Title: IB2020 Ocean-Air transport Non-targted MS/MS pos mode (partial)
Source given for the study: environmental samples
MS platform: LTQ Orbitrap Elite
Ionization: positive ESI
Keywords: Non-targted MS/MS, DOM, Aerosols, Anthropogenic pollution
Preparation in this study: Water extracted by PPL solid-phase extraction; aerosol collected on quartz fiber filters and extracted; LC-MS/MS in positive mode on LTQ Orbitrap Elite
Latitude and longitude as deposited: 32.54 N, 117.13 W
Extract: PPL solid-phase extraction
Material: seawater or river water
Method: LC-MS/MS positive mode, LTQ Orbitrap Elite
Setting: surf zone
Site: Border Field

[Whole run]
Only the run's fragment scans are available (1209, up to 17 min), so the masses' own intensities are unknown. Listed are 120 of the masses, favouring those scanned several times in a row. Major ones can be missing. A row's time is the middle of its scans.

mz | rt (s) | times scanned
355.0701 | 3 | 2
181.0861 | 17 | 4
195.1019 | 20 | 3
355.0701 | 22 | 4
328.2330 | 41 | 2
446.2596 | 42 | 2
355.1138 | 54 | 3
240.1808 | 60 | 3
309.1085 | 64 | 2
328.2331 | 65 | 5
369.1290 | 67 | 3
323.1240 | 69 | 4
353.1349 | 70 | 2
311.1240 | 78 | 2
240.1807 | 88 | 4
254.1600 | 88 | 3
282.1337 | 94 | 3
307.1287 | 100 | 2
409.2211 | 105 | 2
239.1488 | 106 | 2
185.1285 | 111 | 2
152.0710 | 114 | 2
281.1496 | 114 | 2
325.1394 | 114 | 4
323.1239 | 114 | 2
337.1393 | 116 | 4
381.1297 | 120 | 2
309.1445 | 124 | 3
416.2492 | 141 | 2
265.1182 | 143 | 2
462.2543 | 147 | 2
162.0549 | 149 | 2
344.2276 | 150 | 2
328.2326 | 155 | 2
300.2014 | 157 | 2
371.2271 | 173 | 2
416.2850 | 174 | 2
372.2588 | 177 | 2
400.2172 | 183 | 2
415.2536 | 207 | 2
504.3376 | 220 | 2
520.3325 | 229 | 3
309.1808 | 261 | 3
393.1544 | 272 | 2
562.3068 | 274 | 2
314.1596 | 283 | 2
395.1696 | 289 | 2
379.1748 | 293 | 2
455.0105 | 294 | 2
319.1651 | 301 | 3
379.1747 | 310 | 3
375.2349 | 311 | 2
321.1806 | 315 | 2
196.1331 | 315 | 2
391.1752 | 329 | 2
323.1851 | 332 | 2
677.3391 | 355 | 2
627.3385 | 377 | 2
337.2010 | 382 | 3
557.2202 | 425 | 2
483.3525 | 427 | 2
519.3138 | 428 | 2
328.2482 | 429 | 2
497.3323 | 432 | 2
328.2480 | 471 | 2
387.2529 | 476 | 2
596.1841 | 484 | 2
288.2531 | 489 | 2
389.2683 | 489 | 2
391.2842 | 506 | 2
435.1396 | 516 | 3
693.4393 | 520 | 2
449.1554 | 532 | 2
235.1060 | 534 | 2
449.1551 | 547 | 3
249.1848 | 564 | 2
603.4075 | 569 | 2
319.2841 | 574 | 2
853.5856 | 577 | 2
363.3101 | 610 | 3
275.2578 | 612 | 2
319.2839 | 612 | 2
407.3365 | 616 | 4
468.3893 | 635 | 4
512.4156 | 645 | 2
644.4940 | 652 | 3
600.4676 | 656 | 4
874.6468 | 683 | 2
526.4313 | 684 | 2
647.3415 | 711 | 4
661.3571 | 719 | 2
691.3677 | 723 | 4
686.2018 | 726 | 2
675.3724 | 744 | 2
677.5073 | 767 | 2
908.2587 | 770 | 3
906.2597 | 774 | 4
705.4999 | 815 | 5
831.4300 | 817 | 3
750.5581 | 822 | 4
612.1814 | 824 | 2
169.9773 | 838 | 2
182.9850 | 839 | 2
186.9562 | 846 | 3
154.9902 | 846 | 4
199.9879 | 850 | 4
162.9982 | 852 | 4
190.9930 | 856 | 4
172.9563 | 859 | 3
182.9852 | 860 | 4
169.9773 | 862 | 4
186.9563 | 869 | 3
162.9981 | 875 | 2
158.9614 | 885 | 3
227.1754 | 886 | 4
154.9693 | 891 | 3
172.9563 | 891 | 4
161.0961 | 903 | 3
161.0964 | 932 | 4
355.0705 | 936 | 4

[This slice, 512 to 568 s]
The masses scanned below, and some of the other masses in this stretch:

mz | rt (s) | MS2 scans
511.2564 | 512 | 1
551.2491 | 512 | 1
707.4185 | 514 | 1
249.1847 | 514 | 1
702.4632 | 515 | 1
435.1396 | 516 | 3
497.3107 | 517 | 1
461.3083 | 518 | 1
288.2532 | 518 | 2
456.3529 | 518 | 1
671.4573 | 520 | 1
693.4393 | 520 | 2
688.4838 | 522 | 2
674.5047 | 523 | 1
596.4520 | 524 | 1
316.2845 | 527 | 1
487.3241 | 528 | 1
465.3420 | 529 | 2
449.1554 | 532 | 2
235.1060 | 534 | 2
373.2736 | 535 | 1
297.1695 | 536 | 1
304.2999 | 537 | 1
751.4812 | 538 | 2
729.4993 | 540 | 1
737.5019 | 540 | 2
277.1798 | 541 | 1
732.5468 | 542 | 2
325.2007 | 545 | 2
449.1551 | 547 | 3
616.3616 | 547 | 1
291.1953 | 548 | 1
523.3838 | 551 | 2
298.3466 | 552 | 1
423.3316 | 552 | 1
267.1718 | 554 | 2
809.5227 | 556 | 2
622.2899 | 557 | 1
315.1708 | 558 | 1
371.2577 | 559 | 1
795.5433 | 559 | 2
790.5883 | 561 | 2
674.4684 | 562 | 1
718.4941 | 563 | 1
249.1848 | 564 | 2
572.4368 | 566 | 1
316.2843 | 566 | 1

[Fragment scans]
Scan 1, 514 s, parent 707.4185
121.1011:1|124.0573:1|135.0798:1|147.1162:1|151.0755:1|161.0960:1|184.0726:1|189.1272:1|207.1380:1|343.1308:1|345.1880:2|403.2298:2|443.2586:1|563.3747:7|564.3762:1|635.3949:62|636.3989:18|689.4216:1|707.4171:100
Likely formula C33H64O14 ([M+Na]+, ion C33H64NaO14+). Another ion of the same compound would help confirm this. (p = 0.84).
Fragment ions:
707.4171 C33H64NaO14+ precursor
635.3949 C30H60NaO12+ (loss of C3H4O2)
563.3747 C27H56NaO10+

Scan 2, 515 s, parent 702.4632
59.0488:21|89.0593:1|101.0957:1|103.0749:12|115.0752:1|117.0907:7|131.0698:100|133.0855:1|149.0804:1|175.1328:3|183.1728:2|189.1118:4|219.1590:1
Appears at about the same time as scan 1, and the two masses fit one molecule, C33H64O14, as [M+Na]+ there and [M+NH4]+ here. So this ion is probably C33H68NO14+.
Fragment ions:
131.0698 C6H11O3+
117.0907 C6H13O2+
103.0749 C5H11O2+
59.0488 C3H7O+

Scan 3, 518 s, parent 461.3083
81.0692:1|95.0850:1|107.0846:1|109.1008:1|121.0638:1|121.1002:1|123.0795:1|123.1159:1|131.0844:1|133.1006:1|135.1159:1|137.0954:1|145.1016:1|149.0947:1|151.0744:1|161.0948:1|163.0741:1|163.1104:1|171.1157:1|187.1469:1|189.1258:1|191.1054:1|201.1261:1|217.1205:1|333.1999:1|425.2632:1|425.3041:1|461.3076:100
Likely formula C22H46O8 ([M+Na]+, ion C22H46NaO8+). Another ion of the same compound would help confirm this. (p = 0.76).
Fragment ions:
461.3076 C22H46NaO8+ precursor
201.1261 C14H17O+
191.1054 C12H15O2+
189.1258 C13H17O+
187.1469 C14H19+
171.1157 C13H15+
163.1104 C11H15O+
163.0741 C10H11O2+
161.0948 C11H13O+
151.0744 C9H11O2+
149.0947 C10H13O+
145.1016 C11H13+
137.0954 C9H13O+
135.1159 C10H15+
133.1006 C10H13+
131.0844 C10H11+
123.1159 C9H15+
123.0795 C8H11O+
121.1002 C9H13+
121.0638 C8H9O+
109.1008 C8H13+
107.0846 C8H11+
95.0850 C7H11+
81.0692 C6H9+

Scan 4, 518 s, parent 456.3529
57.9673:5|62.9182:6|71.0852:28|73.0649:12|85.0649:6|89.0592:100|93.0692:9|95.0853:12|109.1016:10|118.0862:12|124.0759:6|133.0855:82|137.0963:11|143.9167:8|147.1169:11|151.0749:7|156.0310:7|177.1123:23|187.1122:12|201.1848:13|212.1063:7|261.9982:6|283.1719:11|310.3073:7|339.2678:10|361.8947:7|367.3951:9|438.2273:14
Elutes with scan 3, and the two masses fit one molecule, C22H46O8, as [M+Na]+ there and [M+NH4]+ here. That would make the ion C22H50NO8+.
Chance of each structure for C22H46O8 [M+NH4]+:
CCCCCCCCOCCOCCOCCOCCOCCOCCOCCO, p=0.43
CCCCC(CC)COCCOCCOCCOCCOCCOCCOCCO, p=0.08
not listed, p=0.49
Fragment ions:
201.1848 C12H25O2+
177.1123 C8H17O4+
151.0749 C9H11O2+
147.1169 C11H15+
137.0963 C9H13O+
133.0855 C6H13O3+
109.1016 C8H13+
95.0853 C7H11+
93.0692 C7H9+
89.0592 C4H9O2+
85.0649 C5H9O+
73.0649 C4H9O+
71.0852 C5H11+

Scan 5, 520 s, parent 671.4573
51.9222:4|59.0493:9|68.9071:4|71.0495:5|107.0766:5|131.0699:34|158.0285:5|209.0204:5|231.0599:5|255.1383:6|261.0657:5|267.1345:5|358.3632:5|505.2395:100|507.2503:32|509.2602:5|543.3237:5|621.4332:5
Ion formula C33H67O13+; adduct and structure open. Another ion of the same compound would help confirm this. Some main peaks are unassigned, so the spectrum may be mixed.

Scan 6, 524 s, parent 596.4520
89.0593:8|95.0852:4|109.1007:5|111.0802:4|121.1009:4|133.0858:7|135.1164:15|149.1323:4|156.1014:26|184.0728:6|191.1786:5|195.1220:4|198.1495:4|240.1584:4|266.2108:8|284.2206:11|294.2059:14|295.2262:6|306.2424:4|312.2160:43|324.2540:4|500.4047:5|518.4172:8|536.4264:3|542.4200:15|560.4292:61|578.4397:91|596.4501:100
Ion formula C34H62NO7+; adduct and structure open. (p = 0.91).
Fragment ions:
596.4501 C34H62NO7+ precursor
578.4397 C34H60NO6+ (loss of H2O)
560.4292 C34H58NO5+ (loss of 2 H2O)
542.4200 C34H56NO4+ (loss of 3 H2O)
518.4172 C32H56NO4+ (loss of C2H6O3)
312.2160 C17H30NO4+
306.2424 C19H32NO2+
295.2262 C18H31O3+
294.2059 C17H28NO3+
284.2206 C16H30NO3+
266.2108 C16H28NO2+
240.1584 C13H22NO3+
195.1220 C8H19O5+
191.1786 C14H23+
156.1014 C8H14NO2+
149.1323 C11H17+
135.1164 C10H15+
121.1009 C9H13+
111.0802 C7H11O+
109.1007 C8H13+
95.0852 C7H11+

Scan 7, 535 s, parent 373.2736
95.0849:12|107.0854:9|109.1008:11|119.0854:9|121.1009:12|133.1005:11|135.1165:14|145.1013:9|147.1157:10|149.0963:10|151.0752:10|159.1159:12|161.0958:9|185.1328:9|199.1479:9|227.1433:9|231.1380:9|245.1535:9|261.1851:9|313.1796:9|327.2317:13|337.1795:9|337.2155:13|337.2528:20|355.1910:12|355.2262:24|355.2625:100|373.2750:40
Ion formula C24H37O3+; adduct and structure open. (p = 1.00). Likely class: Steroids and steroid derivatives.
Fragment ions:
373.2750 C24H37O3+ precursor
355.2625 C24H35O2+ (loss of H2O)
327.2317 C22H31O2+ (loss of C2H6O)
245.1535 C16H21O2+
231.1380 C15H19O2+
199.1479 C15H19+
185.1328 C14H17+
161.0958 C11H13O+
159.1159 C12H15+
151.0752 C9H11O2+
149.0963 C10H13O+
147.1157 C11H15+
145.1013 C11H13+
135.1165 C10H15+
133.1005 C10H13+
121.1009 C9H13+
119.0854 C9H11+
109.1008 C8H13+
107.0854 C8H11+
95.0849 C7H11+

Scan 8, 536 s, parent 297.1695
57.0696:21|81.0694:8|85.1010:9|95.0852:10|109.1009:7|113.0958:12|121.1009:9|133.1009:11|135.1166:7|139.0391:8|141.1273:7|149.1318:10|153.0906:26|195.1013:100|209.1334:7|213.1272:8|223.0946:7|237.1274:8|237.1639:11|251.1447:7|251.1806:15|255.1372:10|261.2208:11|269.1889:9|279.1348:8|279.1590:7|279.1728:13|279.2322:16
Ion formula C16H25O5+; adduct and structure open. (p = 0.92).
Fragment ions:
279.1590 C16H23O4+ (loss of H2O)
213.1272 C15H17O+
195.1013 C11H15O3+
153.0906 C9H13O2+
149.1318 C11H17+
141.1273 C9H17O+
139.0391 C7H7O3+
135.1166 C10H15+
133.1009 C10H13+
121.1009 C9H13+
113.0958 C7H13O+
109.1009 C8H13+
95.0852 C7H11+
85.1010 C6H13+
81.0694 C6H9+
57.0696 C4H9+

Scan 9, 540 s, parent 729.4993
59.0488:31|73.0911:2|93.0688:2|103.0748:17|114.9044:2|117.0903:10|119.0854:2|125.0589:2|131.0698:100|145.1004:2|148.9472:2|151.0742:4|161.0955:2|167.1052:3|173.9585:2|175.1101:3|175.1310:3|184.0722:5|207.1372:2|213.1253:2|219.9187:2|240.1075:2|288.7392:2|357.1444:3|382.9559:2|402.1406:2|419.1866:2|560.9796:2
Ion formula probably C36H73O14+. A better scan would help confirm this. (p = 0.77).
Chance of each structure for C36H72O14 [M+H]+:
CC(O)COC(C)COC(C)COC(C)COC(C)COC(C)COC(C)COC(C)COC(C)COC(C)COC(C)COCCC(=O)O, p=0.12
not listed, p=0.88
Fragment ions:
131.0698 C6H11O3+
117.0903 C6H13O2+
103.0748 C5H11O2+
59.0488 C3H7O+

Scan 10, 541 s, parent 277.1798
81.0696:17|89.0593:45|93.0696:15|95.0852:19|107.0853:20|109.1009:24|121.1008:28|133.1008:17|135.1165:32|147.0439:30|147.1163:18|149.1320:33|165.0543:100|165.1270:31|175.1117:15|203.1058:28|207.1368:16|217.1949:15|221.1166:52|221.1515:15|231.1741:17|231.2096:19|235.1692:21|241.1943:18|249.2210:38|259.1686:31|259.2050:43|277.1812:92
Likely formula C17H24O3 ([M+H]+, ion C17H25O3+). (p = 0.84).
Fragment ions:
277.1812 C17H25O3+ precursor
259.1686 C17H23O2+ (loss of H2O)
235.1692 C15H23O2+ (loss of C2H2O)
231.1741 C16H23O+ (loss of CH2O2)
221.1166 C13H17O3+ (loss of C4H8)
207.1368 C13H19O2+ (loss of C4H6O)
203.1058 C13H15O2+ (loss of C4H10O)
175.1117 C12H15O+
165.1270 C11H17O+
165.0543 C9H9O3+
149.1320 C11H17+
147.1163 C11H15+
147.0439 C9H7O2+
135.1165 C10H15+
133.1008 C10H13+
121.1008 C9H13+
109.1009 C8H13+
107.0853 C8H11+
95.0852 C7H11+
93.0696 C7H9+
81.0696 C6H9+

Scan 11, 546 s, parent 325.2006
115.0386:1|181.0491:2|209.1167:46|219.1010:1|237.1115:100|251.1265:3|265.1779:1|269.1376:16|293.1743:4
Ion formula probably C18H29O5+. (p = 0.84).
Fragment ions:
293.1743 C17H25O4+ (loss of CH4O)
269.1376 C14H21O5+ (loss of C4H8)
237.1115 C13H17O4+ (loss of C5H12O)
209.1167 C12H17O3+

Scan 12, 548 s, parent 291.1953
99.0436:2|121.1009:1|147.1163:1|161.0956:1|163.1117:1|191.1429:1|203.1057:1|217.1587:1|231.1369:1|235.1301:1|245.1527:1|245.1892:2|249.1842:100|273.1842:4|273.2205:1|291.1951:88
Ion formula C18H27O3+; adduct and structure open. (p = 1.00).
Fragment ions:
291.1951 C18H27O3+ precursor
273.1842 C18H25O2+ (loss of H2O)
249.1842 C16H25O2+ (loss of C2H2O)

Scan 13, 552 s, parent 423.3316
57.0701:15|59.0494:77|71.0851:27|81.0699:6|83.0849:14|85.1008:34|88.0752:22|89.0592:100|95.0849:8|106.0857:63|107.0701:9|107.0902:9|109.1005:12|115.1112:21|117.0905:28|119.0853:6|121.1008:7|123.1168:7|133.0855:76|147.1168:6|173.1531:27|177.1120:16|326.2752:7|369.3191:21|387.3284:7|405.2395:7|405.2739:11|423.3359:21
Likely formula C22H46O7 ([M+H]+, ion C22H47O7+). (p = 0.80). Likely class: Organooxygen compounds.
Chance of each structure for C22H46O7 [M+H]+:
CCCCCCCCCCOCCOCCOCCOCCOCCOCCO, p=0.29
CCCCCCOCCOCCOCCOCCOCCOCCOCCCC, p=0.06
not listed, p=0.65
Fragment ions:
177.1120 C8H17O4+
173.1531 C10H21O2+
147.1168 C11H15+
133.0855 C6H13O3+
123.1168 C9H15+
121.1008 C9H13+
119.0853 C9H11+
117.0905 C6H13O2+
115.1112 C7H15O+
109.1005 C8H13+
107.0701 C4H11O3+
95.0849 C7H11+
89.0592 C4H9O2+
85.1008 C6H13+
83.0849 C6H11+
81.0699 C6H9+
71.0851 C5H11+
59.0494 C3H7O+
57.0701 C4H9+

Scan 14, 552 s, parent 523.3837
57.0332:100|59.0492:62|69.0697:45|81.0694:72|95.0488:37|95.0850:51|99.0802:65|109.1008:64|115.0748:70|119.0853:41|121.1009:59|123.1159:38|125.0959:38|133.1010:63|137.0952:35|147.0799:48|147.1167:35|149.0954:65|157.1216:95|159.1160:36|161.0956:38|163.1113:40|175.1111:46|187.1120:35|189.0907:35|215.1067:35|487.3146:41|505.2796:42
Likely formula C27H54O9 ([M+H]+, ion C27H55O9+). (p = 0.86). Likely class: Organooxygen compounds. A better scan would help confirm this.
Chance of each structure:
PPG (9), CC(O)COC(C)COC(C)COC(C)COC(C)COC(C)COC(C)COC(C)COC(C)CO as [M+H-H2O]+, p=0.13
C=CCOCC(C)OCC(C)OCC(C)OCC(C)OCC(C)OCC(C)OCC(C)OCC(C)O as [M+H]+ (in silico), p=0.11
C=CCOC(C)COC(C)COC(C)COC(C)COC(C)COC(C)COC(C)COC(C)CO as [M+H]+ (in silico), p=0.03
not listed, p=0.73
Fragment ions:
215.1067 C14H15O2+
189.0907 C12H13O2+
187.1120 C13H15O+
175.1111 C12H15O+
163.1113 C11H15O+
161.0956 C11H13O+
159.1160 C12H15+
157.1216 C9H17O2+
149.0954 C10H13O+
147.1167 C11H15+
147.0799 C10H11O+
137.0952 C9H13O+
133.1010 C10H13+
125.0959 C8H13O+
123.1159 C9H15+
121.1009 C9H13+
119.0853 C9H11+
115.0748 C6H11O2+
109.1008 C8H13+
99.0802 C6H11O+
95.0850 C7H11+
95.0488 C6H7O+
81.0694 C6H9+
69.0697 C5H9+
59.0492 C3H7O+
57.0332 C3H5O+

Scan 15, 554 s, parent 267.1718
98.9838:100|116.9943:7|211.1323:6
Likely formula C12H27O4P ([M+H]+, ion C12H28O4P+). (p = 0.78).
Chance of each structure for C12H27O4P [M+H]+:
Tributyl phosphate, CCCCOP(=O)(OCCCC)OCCCC, p=0.31
Triisobutyl phosphate, CC(C)COP(=O)(OCC(C)C)OCC(C)C, p=0.06
not listed, p=0.63
Fragment ions:
98.9838 H4O4P+

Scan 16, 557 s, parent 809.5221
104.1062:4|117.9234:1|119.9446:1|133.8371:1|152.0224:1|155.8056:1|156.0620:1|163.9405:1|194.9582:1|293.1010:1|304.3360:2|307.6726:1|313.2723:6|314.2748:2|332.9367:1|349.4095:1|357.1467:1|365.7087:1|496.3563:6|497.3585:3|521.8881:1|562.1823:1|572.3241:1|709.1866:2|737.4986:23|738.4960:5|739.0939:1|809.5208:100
Likely formula C39H78O15 ([M+Na]+, ion C39H78NaO15+). Another ion of the same compound would help confirm this. (p = 0.70).
Fragment ions:
809.5208 C39H78NaO15+ precursor
737.4986 C36H74NaO13+ (loss of C3H4O2)
313.2723 C19H37O3+
293.1010 C15H17O6+

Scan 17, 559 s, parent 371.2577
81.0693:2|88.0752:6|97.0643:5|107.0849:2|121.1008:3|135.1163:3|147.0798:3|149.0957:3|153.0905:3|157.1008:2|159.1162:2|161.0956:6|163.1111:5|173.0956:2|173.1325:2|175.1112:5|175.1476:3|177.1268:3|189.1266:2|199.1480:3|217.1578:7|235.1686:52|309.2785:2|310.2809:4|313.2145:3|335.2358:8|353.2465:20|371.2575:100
Likely 3-oxochola-4,6-dien-24-oate, CC(CCC(=O)O)C1CCC2C3C=CC4=CC(=O)CCC4(C)C3CCC12C (C24H34O3, [M+H]+). (p = 0.83).
Chance of each structure for C24H34O3 [M+H]+:
3-oxochola-4,6-dien-24-oate, CC(CCC(=O)O)C1CCC2C3C=CC4=CC(=O)CCC4(C)C3CCC12C, p=0.83
C=CCC1CC2=CC(=O)CCC2(C)C2CCC3(C)C(CC(=O)O)CCC3C12, p=0.03
not listed, p=0.14
Fragment ions:
371.2575 C24H35O3+ precursor
353.2465 C24H33O2+ (loss of H2O)
335.2358 C24H31O+ (loss of 2 H2O)
313.2145 C21H29O2+ (loss of C3H6O)
235.1686 C15H23O2+
217.1578 C15H21O+
199.1480 C15H19+
189.1266 C13H17O+
177.1268 C12H17O+
175.1476 C13H19+
175.1112 C12H15O+
173.0956 C12H13O+
163.1111 C11H15O+
161.0956 C11H13O+
159.1162 C12H15+
153.0905 C9H13O2+
149.0957 C10H13O+
147.0798 C10H11O+
135.1163 C10H15+
121.1008 C9H13+
97.0643 C6H9O+
81.0693 C6H9+

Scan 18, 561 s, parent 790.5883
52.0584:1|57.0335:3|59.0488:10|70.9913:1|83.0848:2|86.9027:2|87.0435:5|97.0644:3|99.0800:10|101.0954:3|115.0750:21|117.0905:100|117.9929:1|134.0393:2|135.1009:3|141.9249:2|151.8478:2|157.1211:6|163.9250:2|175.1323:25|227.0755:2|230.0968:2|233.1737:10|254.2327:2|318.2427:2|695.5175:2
Likely CC(O)COC(C)COC(C)COC(C)COC(C)COC(C)COC(C)COC(C)COC(C)COC(C)COC(C)COC(C)COC(C)CO (C39H80O14, [M+NH4]+). (p = 0.74). Likely class: Organooxygen compounds.
Chance of each structure for C39H80O14 [M+NH4]+:
CC(O)COC(C)COC(C)COC(C)COC(C)COC(C)COC(C)COC(C)COC(C)COC(C)COC(C)COC(C)COC(C)CO, p=0.74
not listed, p=0.26
Fragment ions:
233.1737 C12H25O4+
175.1323 C9H19O3+
157.1211 C9H17O2+
117.0905 C6H13O2+
115.0750 C6H11O2+
99.0800 C6H11O+
87.0435 C4H7O2+
59.0488 C3H7O+

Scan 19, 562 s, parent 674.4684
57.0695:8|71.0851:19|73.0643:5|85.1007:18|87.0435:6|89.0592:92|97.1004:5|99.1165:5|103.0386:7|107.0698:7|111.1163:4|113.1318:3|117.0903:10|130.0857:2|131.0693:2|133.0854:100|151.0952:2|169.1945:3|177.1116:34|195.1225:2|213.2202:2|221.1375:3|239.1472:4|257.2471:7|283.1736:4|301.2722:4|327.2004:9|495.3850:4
Ion formula probably C32H68NO13+. (p = 0.83).
Fragment ions:
327.2004 C14H31O8+
257.2471 C16H33O2+
239.1472 C10H23O6+
177.1116 C8H17O4+
133.0854 C6H13O3+
117.0903 C6H13O2+
107.0698 C4H11O3+
103.0386 C4H7O3+
99.1165 C7H15+
97.1004 C7H13+
89.0592 C4H9O2+
87.0435 C4H7O2+
85.1007 C6H13+
73.0643 C4H9O+
71.0851 C5H11+
57.0695 C4H9+

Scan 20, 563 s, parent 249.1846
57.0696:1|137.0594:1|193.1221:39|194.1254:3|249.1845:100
Likely 3',5'-Bis(tert-butyl)-4'-hydroxyacetophenone, CC(=O)c1cc(C(C)(C)C)c(O)c(C(C)(C)C)c1 (C16H24O2, [M+H]+). (p = 0.86).
Chance of each structure for C16H24O2 [M+H]+:
3',5'-Bis(tert-butyl)-4'-hydroxyacetophenone, CC(=O)c1cc(C(C)(C)C)c(O)c(C(C)(C)C)c1, p=0.86
1-(3,5-dibutyl-4-hydroxyphenyl)ethanone, CCCCc1cc(C(C)=O)cc(CCCC)c1O, p=0.04
not listed, p=0.10
Fragment ions:
249.1845 C16H25O2+ precursor
193.1221 C12H17O2+ (loss of C4H8)

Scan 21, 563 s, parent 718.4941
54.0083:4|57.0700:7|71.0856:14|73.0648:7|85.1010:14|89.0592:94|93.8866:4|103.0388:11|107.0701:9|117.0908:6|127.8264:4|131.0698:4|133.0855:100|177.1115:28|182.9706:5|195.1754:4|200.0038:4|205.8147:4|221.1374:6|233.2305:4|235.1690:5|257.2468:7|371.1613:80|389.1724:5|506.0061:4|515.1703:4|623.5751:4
Ion formula probably C34H72NO14+. (p = 0.54).
Fragment ions:
257.2468 C16H33O2+
235.1690 C15H23O2+
221.1374 C10H21O5+
177.1115 C8H17O4+
133.0855 C6H13O3+
131.0698 C6H11O3+
117.0908 C6H13O2+
107.0701 C4H11O3+
103.0388 C4H7O3+
89.0592 C4H9O2+
85.1010 C6H13+
73.0648 C4H9O+
71.0856 C5H11+
57.0700 C4H9+

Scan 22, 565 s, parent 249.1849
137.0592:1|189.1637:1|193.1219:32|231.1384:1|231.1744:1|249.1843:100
Likely 3',5'-Bis(tert-butyl)-4'-hydroxyacetophenone, CC(=O)c1cc(C(C)(C)C)c(O)c(C(C)(C)C)c1 (C16H24O2, [M+H]+). (p = 0.74).
Chance of each structure for C16H24O2 [M+H]+:
3',5'-Bis(tert-butyl)-4'-hydroxyacetophenone, CC(=O)c1cc(C(C)(C)C)c(O)c(C(C)(C)C)c1, p=0.74
1-(3,5-ditert-butyl-2-hydroxyphenyl)ethanone, CC(=O)c1cc(C(C)(C)C)cc(C(C)(C)C)c1O, p=0.03
7-tert-butyl-2,2,8-trimethyl-3,4-dihydrochromen-6-ol, Cc1c2c(cc(O)c1C(C)(C)C)CCC(C)(C)O2, p=0.03
not listed, p=0.20
Fragment ions:
249.1843 C16H25O2+ precursor
193.1219 C12H17O2+ (loss of C4H8)

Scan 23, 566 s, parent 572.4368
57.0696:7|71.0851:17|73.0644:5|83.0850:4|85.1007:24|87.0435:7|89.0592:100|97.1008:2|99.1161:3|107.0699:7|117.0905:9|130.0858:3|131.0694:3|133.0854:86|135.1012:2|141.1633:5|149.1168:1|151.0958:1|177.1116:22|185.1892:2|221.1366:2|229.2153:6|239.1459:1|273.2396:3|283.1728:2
Tentatively CCCCCCCCCCOCCOCCOCCOCCOCCOCCOCCOCCOCCO or a related isomer (C28H58O10, [M+NH4]+). (p = 0.54). Likely class: Organooxygen compounds.
Fragment ions:
229.2153 C14H29O2+
177.1116 C8H17O4+
141.1633 C10H21+
133.0854 C6H13O3+
117.0905 C6H13O2+
107.0699 C4H11O3+
89.0592 C4H9O2+
87.0435 C4H7O2+
85.1007 C6H13+
83.0850 C6H11+
73.0644 C4H9O+
71.0851 C5H11+
57.0696 C4H9+

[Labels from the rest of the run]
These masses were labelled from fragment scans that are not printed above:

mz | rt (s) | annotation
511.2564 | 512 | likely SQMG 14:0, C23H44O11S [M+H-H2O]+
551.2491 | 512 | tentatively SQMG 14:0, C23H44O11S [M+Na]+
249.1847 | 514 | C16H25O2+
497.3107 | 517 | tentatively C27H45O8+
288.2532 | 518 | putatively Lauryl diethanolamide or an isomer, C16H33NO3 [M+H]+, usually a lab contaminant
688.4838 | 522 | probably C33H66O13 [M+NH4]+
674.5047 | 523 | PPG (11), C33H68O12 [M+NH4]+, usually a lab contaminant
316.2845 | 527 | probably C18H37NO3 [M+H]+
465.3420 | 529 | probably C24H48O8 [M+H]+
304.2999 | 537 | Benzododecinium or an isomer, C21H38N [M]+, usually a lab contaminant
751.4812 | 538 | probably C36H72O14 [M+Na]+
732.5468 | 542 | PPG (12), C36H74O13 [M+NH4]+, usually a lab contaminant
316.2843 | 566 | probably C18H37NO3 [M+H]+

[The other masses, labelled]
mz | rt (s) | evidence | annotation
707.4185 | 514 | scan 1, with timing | probably [M+Na]+ of the molecule that gives 702.4632 (C33H64O14)
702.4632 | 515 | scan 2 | probably C33H64O14 [M+NH4]+
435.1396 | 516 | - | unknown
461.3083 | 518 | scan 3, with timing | probably [M+Na]+ of the molecule that gives 456.3529 (C22H46O8)
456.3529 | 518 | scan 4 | probably C22H46O8 [M+NH4]+
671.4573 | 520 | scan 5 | probably C33H67O13+ (the spectrum may be mixed)
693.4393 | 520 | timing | probably [M+Na]+ of the molecule that gives 688.4838 (C33H66O13)
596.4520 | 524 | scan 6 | C34H62NO7+
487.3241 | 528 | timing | probably [M+Na]+ of the molecule that gives 465.3420 (C24H48O8)
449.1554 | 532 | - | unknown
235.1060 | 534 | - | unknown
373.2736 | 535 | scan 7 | C24H37O3+
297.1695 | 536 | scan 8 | C16H25O5+
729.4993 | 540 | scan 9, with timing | probably [M+H]+ of the molecule that gives 751.4812 (C36H72O14)
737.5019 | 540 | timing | probably [M+Na]+ of the molecule that gives 732.5468 (PPG (12)), usually a lab contaminant
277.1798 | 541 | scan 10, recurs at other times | probably C17H24O3 [M+H]+ (perhaps background, or a peak's tail)
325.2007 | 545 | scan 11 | tentatively C18H29O5+
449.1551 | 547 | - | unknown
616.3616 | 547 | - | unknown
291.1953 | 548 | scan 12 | C18H27O3+
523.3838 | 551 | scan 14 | probably C27H54O9 [M+H]+
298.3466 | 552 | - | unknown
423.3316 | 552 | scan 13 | probably C22H46O7 [M+H]+
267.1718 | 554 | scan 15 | probably C12H27O4P [M+H]+
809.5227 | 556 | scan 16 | probably C39H78O15 [M+Na]+
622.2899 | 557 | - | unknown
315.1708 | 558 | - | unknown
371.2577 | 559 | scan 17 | likely 3-oxochola-4,6-dien-24-oate, C24H34O3 [M+H]+
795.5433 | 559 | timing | probably [M+Na]+ of the molecule that gives 790.5883 (C39H80O14), usually a lab contaminant
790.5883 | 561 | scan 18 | likely CC(O)COC(C)COC(C)COC(C)COC(C)COC(C)COC(C)COC(C)COC(C)COC(C)COC(C)COC(C)COC(C)CO, C39H80O14 [M+NH4]+, usually a lab contaminant
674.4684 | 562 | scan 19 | tentatively C32H68NO13+
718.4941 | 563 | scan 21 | tentatively C34H72NO14+
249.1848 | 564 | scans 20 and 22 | likely 3',5'-Bis(tert-butyl)-4'-hydroxyacetophenone, C16H24O2 [M+H]+, usually a lab contaminant
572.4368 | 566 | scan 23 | tentatively CCCCCCCCCCOCCOCCOCCOCCOCCOCCOCCOCCOCCO or an isomer, C28H58O10 [M+NH4]+, usually a lab contaminant

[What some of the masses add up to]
- At 515 s, 2 masses probably come from one molecule, C33H64O14: 702.4632 [M+NH4]+ and 707.4185 [M+Na]+.
- At 518 s, 2 masses probably come from one molecule, C22H46O8: 456.3529 [M+NH4]+ and 461.3083 [M+Na]+.
- At 522 s, 2 masses probably come from one molecule, C33H66O13: 688.4838 [M+NH4]+ and 693.4393 [M+Na]+.
- At 529 s, 2 masses probably come from one molecule, C24H48O8: 465.3420 [M+H]+ and 487.3241 [M+Na]+.
- At 538 s, 2 masses probably come from one molecule, C36H72O14: 751.4812 [M+Na]+ and 729.4993 [M+H]+.
- At 542 s, 2 masses probably come from one molecule, PPG (12) (C36H74O13), usually a lab contaminant: 732.5468 [M+NH4]+ and 737.5019 [M+Na]+.
- At 561 s, 2 masses probably come from one molecule, likely CC(O)COC(C)COC(C)COC(C)COC(C)COC(C)COC(C)COC(C)COC(C)COC(C)COC(C)COC(C)COC(C)CO (C39H80O14), usually a lab contaminant: 790.5883 [M+NH4]+ and 795.5433 [M+Na]+.